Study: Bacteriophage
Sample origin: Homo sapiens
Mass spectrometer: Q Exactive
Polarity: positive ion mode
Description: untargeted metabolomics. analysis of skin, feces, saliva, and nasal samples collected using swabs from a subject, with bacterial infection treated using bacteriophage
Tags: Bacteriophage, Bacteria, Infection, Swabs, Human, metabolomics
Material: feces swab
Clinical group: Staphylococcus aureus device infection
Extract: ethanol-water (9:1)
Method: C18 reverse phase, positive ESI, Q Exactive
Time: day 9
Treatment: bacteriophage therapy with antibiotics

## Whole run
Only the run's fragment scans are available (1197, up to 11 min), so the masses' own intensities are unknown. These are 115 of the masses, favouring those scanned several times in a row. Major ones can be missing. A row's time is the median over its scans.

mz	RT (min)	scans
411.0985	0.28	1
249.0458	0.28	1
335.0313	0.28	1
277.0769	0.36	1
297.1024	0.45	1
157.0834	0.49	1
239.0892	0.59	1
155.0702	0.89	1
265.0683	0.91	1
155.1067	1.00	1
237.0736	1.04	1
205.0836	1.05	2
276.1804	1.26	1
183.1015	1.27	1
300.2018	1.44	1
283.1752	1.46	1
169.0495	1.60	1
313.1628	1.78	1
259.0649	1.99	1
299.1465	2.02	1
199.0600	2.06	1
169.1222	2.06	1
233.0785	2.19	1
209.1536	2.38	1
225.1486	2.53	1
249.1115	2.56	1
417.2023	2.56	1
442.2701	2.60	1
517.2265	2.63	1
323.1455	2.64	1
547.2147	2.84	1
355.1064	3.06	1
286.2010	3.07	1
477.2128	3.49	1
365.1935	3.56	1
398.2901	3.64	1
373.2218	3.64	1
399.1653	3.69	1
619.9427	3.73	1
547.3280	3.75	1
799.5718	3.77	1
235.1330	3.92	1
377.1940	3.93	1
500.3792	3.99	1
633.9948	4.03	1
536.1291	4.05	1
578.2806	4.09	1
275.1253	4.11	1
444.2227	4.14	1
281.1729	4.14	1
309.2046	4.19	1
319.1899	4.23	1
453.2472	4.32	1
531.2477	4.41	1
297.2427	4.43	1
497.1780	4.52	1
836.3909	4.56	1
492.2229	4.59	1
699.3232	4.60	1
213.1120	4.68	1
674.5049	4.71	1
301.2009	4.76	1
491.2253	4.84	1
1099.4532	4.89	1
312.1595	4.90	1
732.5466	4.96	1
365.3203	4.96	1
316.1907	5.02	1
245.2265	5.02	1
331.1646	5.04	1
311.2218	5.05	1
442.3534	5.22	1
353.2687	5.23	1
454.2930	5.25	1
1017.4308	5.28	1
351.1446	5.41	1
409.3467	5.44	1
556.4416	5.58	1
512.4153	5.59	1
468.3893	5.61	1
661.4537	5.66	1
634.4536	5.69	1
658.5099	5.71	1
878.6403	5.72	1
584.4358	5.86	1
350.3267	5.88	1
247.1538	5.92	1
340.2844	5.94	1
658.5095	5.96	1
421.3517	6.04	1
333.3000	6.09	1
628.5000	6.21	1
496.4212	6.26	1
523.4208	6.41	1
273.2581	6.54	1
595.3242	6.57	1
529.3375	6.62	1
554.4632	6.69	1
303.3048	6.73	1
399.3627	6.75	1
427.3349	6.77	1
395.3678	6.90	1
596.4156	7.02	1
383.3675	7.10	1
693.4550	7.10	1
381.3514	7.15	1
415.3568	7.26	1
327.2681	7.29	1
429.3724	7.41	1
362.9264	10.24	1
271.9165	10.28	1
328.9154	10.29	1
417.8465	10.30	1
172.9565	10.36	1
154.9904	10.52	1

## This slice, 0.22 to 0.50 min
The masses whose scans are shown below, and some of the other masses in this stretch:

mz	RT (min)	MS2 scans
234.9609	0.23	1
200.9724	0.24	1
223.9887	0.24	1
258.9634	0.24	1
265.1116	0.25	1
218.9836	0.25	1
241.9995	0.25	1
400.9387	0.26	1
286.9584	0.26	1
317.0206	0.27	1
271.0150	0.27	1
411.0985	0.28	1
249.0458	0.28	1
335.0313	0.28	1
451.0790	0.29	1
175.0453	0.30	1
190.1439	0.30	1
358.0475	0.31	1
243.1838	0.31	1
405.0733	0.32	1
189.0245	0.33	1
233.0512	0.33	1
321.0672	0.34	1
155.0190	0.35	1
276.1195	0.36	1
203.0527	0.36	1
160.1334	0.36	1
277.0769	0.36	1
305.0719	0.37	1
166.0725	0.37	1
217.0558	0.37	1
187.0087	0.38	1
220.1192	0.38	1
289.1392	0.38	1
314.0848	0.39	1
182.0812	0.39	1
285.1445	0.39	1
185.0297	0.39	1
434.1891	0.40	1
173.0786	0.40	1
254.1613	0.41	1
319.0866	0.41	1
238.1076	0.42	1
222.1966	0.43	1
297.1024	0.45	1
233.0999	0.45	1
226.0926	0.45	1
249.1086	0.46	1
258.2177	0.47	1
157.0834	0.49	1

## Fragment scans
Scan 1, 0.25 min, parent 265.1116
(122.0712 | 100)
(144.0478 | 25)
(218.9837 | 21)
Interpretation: Ion formula C12H17N4OS+; adduct and structure open. Class: Diazines.
Assigned peaks:
- m/z 122.0712 C6H8N3+
- m/z 144.0478 C6H10NOS+

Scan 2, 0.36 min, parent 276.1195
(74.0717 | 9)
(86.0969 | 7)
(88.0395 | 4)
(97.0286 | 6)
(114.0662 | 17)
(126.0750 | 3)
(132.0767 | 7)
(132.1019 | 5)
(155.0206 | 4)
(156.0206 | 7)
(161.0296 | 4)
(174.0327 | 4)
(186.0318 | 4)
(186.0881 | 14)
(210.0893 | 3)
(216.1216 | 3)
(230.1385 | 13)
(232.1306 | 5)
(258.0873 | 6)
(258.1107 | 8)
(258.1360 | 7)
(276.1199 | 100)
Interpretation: Ion formula probably C10H18N3O6+. A better scan would help confirm this.
Assigned peaks:
- m/z 86.0969 C5H12N+
- m/z 88.0395 C3H6NO2+
- m/z 97.0286 C5H5O2+
- m/z 114.0662 C4H8N3O+
- m/z 132.0767 C4H10N3O2+
- m/z 132.1019 C6H14NO2+
- m/z 155.0206 C6H5NO4+•
- m/z 186.0881 C7H12N3O3+ (C3H6O3 lost)
- m/z 276.1199 precursor

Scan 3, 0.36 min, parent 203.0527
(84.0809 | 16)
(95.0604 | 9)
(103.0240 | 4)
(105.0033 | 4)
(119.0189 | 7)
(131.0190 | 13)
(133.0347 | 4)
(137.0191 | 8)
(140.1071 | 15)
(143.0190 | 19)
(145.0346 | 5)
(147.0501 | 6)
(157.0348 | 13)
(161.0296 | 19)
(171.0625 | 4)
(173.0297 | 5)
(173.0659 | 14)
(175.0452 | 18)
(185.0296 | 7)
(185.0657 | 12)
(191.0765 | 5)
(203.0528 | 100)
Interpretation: Small ions: 95.0604 C5H7N2+. No confident formula. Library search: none.

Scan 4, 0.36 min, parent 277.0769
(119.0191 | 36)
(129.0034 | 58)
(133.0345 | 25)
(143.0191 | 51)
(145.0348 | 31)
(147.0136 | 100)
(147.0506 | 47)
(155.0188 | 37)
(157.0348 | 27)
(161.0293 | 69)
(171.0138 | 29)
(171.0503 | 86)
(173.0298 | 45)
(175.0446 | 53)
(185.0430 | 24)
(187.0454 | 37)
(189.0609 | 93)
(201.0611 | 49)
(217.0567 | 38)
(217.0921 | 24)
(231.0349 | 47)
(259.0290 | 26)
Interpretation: Precursor loses C2H6O to 231.0349, C2H4O2 to 217.0567, C5H8O4 to 145.0348. No confident formula. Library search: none.

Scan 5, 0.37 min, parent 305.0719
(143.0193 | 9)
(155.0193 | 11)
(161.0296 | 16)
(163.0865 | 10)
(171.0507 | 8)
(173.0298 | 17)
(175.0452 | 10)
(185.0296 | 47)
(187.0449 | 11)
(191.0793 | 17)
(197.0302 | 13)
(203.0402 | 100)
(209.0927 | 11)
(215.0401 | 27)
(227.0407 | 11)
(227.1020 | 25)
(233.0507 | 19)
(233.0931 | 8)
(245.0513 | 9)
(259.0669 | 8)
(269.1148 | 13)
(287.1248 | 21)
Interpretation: Precursor loses C5H8O4 to 173.0298. Candidate ion formulas, none certain: C11H18N2O4PS+, score 0.09. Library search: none.

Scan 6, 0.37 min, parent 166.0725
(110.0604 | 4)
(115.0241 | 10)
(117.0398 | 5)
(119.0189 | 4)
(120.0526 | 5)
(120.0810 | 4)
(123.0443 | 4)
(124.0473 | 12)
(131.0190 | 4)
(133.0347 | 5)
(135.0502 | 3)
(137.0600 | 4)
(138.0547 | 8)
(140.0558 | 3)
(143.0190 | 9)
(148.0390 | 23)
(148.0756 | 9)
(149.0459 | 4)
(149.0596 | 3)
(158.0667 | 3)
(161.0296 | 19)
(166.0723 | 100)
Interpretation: Precursor loses NH3 to 149.0459. Small ions: 149.0459 C6H5N4O+, 138.0547 C7H8NO2+, 137.0600 C8H9O2+, 123.0443 C7H7O2+, 120.0810 C8H10N+, 110.0604 C6H8NO+. Often a marker: 120.0810 (phenylalanine immonium); isomers are possible. No confident formula. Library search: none.

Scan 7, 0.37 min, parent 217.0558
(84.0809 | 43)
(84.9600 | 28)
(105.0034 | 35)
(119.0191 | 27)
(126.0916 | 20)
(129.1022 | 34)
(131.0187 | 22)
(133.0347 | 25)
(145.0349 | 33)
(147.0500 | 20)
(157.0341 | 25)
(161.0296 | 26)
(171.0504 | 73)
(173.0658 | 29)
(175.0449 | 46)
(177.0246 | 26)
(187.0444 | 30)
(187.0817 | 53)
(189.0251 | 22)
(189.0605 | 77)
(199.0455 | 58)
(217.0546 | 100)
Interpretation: Precursor loses H2O to 199.0455, CO to 189.0605, C2H2O to 175.0449, CH2O2 to 171.0504. No confident formula. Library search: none.

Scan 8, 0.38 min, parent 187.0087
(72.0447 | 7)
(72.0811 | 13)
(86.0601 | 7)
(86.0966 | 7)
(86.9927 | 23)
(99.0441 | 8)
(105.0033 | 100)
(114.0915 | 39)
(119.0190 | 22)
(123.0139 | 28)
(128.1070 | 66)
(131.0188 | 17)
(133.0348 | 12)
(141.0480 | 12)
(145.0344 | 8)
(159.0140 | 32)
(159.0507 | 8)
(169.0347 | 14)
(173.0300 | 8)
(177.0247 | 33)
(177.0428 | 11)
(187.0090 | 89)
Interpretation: Precursor loses CO to 159.0140. No confident formula. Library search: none.

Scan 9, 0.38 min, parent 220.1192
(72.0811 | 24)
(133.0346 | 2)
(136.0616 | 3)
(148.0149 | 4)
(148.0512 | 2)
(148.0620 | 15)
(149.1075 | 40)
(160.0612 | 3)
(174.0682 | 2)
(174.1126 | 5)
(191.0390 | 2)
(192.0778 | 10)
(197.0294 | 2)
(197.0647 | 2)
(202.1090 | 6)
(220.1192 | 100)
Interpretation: [M+H]+ of C10H13N5O; best candidate, uncertain: Zeatin, CC(=CCNc1nc[nH]c2ncnc1-2)CO.
Chance of each structure for C10H13N5O [M+H]+:
- Zeatin, CC(=CCNc1nc[nH]c2ncnc1-2)CO 0.58
- other 0.42
Assigned peaks:
- m/z 72.0811 C4H10N+
- m/z 136.0616 C5H6N5+ (C5H8O lost)
- m/z 148.0512 C7H6N3O+ (C3H8N2 lost)
- m/z 148.0620 C6H6N5+ (C4H8O lost)
- m/z 149.1075 C9H13N2+ (CHN3O lost)
- m/z 160.0612 C7H6N5+ (C3H8O lost)
- m/z 202.1090 C10H12N5+ (H2O lost)
- m/z 220.1192 precursor

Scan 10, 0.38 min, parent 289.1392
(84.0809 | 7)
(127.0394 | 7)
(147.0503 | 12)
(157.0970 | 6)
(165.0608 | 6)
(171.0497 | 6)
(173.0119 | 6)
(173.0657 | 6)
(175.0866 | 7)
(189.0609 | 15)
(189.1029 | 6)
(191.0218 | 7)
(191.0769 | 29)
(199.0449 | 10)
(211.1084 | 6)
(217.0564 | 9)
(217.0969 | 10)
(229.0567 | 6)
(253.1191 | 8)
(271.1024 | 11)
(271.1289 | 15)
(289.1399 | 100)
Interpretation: Ion formula probably C12H21N2O6+. A better scan would help confirm this.

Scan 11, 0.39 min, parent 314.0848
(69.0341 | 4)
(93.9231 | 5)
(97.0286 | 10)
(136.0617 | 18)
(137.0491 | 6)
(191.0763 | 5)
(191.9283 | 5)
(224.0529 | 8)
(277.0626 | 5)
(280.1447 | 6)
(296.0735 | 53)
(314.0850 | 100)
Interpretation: Tentatively N-Fructosyl pyroglutamate, O=C(O)C1CCC(=O)N1CC1(O)OC(CO)C(O)C1O or a related isomer (C11H17NO8, [M+Na]+).
Chance of each structure for C11H17NO8 [M+Na]+:
- N-Fructosyl pyroglutamate, O=C(O)C1CCC(=O)N1CC1(O)OC(CO)C(O)C1O 0.16
- O=C(O)C1CCC(=O)N1CC1(O)OCC(O)C(O)C1O 0.08
- O=C(CN1C(=O)CCC1C(=O)O)C(O)C(O)C(O)CO 0.05
- other 0.71
Assigned peaks:
- m/z 69.0341 C4H5O+
- m/z 97.0286 C5H5O2+
- m/z 224.0529 C8H11NNaO5+ (C3H6O3 lost)
- m/z 296.0735 C11H15NNaO7+ (H2O lost)
- m/z 314.0850 precursor

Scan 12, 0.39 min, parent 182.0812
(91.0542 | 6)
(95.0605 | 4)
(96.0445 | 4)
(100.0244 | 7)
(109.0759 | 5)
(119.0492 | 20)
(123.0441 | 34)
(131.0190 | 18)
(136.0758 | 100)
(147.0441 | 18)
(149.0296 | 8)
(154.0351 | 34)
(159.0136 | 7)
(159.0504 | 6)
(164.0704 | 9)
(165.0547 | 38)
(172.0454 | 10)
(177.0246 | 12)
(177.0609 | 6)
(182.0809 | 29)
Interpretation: Likely Tyrosine, NC(Cc1ccc(O)cc1)C(=O)O (C9H11NO3, [M+H]+). Class: Carboxylic acids and derivatives.
Chance of each structure for C9H11NO3 [M+H]+:
- Tyrosine, NC(Cc1ccc(O)cc1)C(=O)O 0.80
- other 0.20
Assigned peaks:
- m/z 91.0542 C7H7+ benzyl/tropylium
- m/z 96.0445 C5H6NO+ (C4H6O2 lost)
- m/z 119.0492 C8H7O+ (CH5NO2 lost)
- m/z 123.0441 C7H7O2+ (C2H5NO lost)
- m/z 136.0758 C8H10NO+ tyrosine immonium
- m/z 147.0441 C9H7O2+ (H2O + NH3 lost)
- m/z 164.0704 C9H10NO2+ (H2O lost)
- m/z 165.0547 C9H9O3+ (NH3 lost)
- m/z 182.0809 precursor

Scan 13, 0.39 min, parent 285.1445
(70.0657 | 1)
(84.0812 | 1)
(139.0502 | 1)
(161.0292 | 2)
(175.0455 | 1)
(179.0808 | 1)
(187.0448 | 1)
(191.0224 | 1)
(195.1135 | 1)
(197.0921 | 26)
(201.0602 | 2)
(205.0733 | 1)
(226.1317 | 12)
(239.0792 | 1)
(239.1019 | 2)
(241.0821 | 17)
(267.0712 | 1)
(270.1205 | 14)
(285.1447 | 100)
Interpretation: [M+H]+ of Palythene (C13H20N2O5); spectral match. CC=CNC1=C(OC)C(=NCC(=O)O)CC(O)(CO)C1 The spectrum does not separate it from CCC=NC1=C(OC)C(=NCC(=O)O)CC(O)(CO)C1.
Assigned peaks:
- m/z 179.0808 C9H11N2O2+
- m/z 195.1135 C10H15N2O2+ (C3H6O3 lost)
- m/z 197.0921 C9H13N2O3+ (C4H8O2 lost)
- m/z 226.1317 C11H18N2O3+•
- m/z 239.1019 C11H15N2O4+ (C2H6O lost)
- m/z 241.0821 C10H13N2O5+ (C3H8 lost)
- m/z 270.1205 C12H18N2O5+•
- m/z 285.1447 precursor

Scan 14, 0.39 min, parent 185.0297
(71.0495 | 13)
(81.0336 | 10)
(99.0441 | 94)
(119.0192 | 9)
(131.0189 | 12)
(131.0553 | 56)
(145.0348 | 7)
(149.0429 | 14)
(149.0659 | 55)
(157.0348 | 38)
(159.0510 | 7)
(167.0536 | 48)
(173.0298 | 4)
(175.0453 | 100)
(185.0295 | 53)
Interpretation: Precursor loses CO to 157.0348. No confident formula. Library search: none.

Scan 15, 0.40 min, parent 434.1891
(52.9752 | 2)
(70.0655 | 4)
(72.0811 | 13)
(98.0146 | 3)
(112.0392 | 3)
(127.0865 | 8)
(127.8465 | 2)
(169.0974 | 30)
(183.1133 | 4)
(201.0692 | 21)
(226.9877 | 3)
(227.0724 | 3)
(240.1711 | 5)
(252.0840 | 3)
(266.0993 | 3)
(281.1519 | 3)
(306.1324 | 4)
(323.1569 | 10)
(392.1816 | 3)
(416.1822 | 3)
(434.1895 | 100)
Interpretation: Likely formula C17H31N5O4S2 ([M+H]+, ion C17H32N5O4S2+).
Assigned peaks:
- m/z 70.0655 C4H8N+
- m/z 72.0811 C4H10N+
- m/z 112.0392 C5H6NO2+
- m/z 127.0865 C6H11N2O+
- m/z 169.0974 C8H13N2O2+
- m/z 183.1133 C9H15N2O2+
- m/z 240.1711 C12H22N3O2+
- m/z 266.0993 C9H20N3O2S2+
- m/z 323.1569 C12H27N4O2S2+
- m/z 434.1895 precursor

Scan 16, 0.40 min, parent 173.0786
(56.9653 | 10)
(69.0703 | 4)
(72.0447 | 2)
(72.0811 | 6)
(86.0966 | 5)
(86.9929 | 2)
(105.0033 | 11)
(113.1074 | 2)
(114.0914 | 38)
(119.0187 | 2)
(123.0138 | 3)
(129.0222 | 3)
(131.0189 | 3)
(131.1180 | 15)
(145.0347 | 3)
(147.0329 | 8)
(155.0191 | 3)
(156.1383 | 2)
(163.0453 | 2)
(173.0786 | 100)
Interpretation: No confident formula. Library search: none.

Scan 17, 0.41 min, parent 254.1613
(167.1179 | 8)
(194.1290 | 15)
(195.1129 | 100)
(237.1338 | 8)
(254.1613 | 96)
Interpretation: Tentatively Verpacamide A, NC(N)=NCCCC1NC(=O)C2CCCN2C1=O or a related isomer (C11H19N5O2, [M+H]+). Class: Carboxylic acids and derivatives.
Assigned peaks:
- m/z 167.1179 C9H15N2O+ (C2H5N3O lost)
- m/z 194.1290 C10H16N3O+ (CH4N2O lost)
- m/z 195.1129 C10H15N2O2+ (CH5N3 lost)
- m/z 237.1338 C11H17N4O2+ (NH3 lost)
- m/z 254.1613 precursor

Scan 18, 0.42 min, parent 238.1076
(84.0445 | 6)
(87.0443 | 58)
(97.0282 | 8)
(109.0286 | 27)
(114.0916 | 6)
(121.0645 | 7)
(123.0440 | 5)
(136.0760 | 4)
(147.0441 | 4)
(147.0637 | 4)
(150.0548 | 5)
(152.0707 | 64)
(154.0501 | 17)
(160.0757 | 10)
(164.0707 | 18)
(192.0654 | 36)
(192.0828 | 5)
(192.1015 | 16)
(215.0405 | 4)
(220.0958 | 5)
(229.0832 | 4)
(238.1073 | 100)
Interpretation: Ion formula C12H16NO4+; adduct and structure open.
Assigned peaks:
- m/z 84.0445 C4H6NO+
- m/z 87.0443 C4H7O2+
- m/z 97.0282 C5H5O2+
- m/z 109.0286 C6H5O2+
- m/z 114.0916 C6H12NO+
- m/z 121.0645 C8H9O+
- m/z 123.0440 C7H7O2+
- m/z 136.0760 C8H10NO+
- m/z 147.0441 C9H7O2+ (C3H9NO2 lost)
- m/z 150.0548 C8H8NO2+ (C4H8O2 lost)
- m/z 152.0707 C8H10NO2+ (C4H6O2 lost)
- m/z 154.0501 C7H8NO3+ (C5H8O lost)
- m/z 160.0757 C10H10NO+ (C2H6O3 lost)
- m/z 164.0707 C9H10NO2+ (C3H6O2 lost)
- m/z 192.0654 C10H10NO3+ (C2H6O lost)
- m/z 192.1015 C11H14NO2+ (CH2O2 lost)
- m/z 238.1073 precursor

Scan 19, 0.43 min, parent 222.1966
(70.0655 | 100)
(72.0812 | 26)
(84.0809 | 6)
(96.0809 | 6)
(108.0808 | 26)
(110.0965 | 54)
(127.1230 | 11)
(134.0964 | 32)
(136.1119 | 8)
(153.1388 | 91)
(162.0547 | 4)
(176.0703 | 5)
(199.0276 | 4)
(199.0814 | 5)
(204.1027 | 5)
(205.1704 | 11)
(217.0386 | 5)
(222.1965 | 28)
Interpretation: Ion formula C13H24N3+; adduct and structure open.
Assigned peaks:
- m/z 70.0655 C4H8N+
- m/z 72.0812 C4H10N+
- m/z 84.0809 C5H10N+
- m/z 96.0809 C6H10N+
- m/z 108.0808 C7H10N+
- m/z 110.0965 C7H12N+
- m/z 127.1230 C7H15N2+ (C6H9N lost)
- m/z 134.0964 C9H12N+ (C4H12N2 lost)
- m/z 136.1119 C9H14N+ (C4H10N2 lost)
- m/z 153.1388 C9H17N2+ (C4H7N lost)
- m/z 205.1704 C13H21N2+ (NH3 lost)
- m/z 222.1965 precursor

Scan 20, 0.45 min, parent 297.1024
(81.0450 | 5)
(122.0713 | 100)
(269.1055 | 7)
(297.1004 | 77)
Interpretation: Ion formula probably C12H17N4O3S+.
Assigned peaks:
- m/z 81.0450 C4H5N2+
- m/z 122.0713 C6H8N3+
- m/z 297.1004 precursor

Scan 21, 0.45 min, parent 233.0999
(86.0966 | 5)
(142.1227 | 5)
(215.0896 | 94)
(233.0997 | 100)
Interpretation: Ion formula probably C8H18NaO6+. A better scan would help confirm this.
Assigned peaks:
- m/z 215.0896 C8H16NaO5+ (H2O lost)
- m/z 233.0997 precursor

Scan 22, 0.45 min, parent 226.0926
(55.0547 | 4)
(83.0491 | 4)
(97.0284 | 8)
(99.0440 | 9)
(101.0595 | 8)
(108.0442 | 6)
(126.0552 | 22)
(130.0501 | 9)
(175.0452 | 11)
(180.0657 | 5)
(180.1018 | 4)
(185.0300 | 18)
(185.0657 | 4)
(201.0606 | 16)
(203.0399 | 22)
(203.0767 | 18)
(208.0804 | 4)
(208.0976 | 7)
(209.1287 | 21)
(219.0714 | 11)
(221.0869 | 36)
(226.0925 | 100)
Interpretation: No confident formula. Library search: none.

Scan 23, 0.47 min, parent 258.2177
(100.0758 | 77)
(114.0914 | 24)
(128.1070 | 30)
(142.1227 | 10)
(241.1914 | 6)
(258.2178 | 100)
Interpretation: Likely formula C13H27N3O2 ([M+H]+, ion C13H28N3O2+).
Chance of each structure for C13H27N3O2 [M+H]+:
- CCCC(=O)NCCCCNCCCNC(C)=O (in silico) 0.12
- CCCC(=O)NCCCNCCCCNC(C)=O (in silico) 0.07
- other 0.81
Assigned peaks:
- m/z 100.0758 C5H10NO+
- m/z 114.0914 C6H12NO+
- m/z 128.1070 C7H14NO+
- m/z 142.1227 C8H16NO+
- m/z 241.1914 C13H25N2O2+ (NH3 lost)
- m/z 258.2178 precursor

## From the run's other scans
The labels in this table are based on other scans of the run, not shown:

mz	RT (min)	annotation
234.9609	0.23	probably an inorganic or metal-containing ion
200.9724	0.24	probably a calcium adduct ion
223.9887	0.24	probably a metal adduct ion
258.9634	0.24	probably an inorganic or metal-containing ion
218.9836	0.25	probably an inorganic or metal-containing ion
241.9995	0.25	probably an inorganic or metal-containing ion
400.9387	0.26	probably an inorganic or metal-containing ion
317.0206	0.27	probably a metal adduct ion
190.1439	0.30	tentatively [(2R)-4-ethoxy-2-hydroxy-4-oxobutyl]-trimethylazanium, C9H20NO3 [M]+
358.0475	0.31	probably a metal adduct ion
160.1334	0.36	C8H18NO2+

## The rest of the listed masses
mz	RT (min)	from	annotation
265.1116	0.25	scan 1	C12H17N4OS+
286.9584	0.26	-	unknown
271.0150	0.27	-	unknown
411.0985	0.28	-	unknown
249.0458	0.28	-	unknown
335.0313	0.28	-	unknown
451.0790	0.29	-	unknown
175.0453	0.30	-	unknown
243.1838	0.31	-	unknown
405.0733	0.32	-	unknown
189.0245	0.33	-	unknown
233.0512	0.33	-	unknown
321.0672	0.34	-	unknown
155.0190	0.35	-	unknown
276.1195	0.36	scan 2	tentatively C10H18N3O6+
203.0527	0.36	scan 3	unknown
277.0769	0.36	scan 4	unknown
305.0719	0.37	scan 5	unknown
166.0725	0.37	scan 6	unknown
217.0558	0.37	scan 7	unknown
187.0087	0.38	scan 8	unknown
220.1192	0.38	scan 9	tentatively Zeatin, C10H13N5O [M+H]+
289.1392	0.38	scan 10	tentatively C12H21N2O6+
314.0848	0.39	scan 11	tentatively N-Fructosyl pyroglutamate or an isomer, C11H17NO8 [M+Na]+
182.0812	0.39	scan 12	likely Tyrosine, C9H11NO3 [M+H]+
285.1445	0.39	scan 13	putatively Palythene or an isomer, C13H20N2O5 [M+H]+
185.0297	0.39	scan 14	unknown
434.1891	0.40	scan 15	probably C17H31N5O4S2 [M+H]+
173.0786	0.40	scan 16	unknown
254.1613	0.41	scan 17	tentatively Verpacamide A or an isomer, C11H19N5O2 [M+H]+
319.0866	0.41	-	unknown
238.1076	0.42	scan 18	C12H16NO4+
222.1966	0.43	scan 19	C13H24N3+
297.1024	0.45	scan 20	tentatively C12H17N4O3S+
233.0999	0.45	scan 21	tentatively C8H18NaO6+
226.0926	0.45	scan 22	unknown
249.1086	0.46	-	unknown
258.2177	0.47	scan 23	probably C13H27N3O2 [M+H]+
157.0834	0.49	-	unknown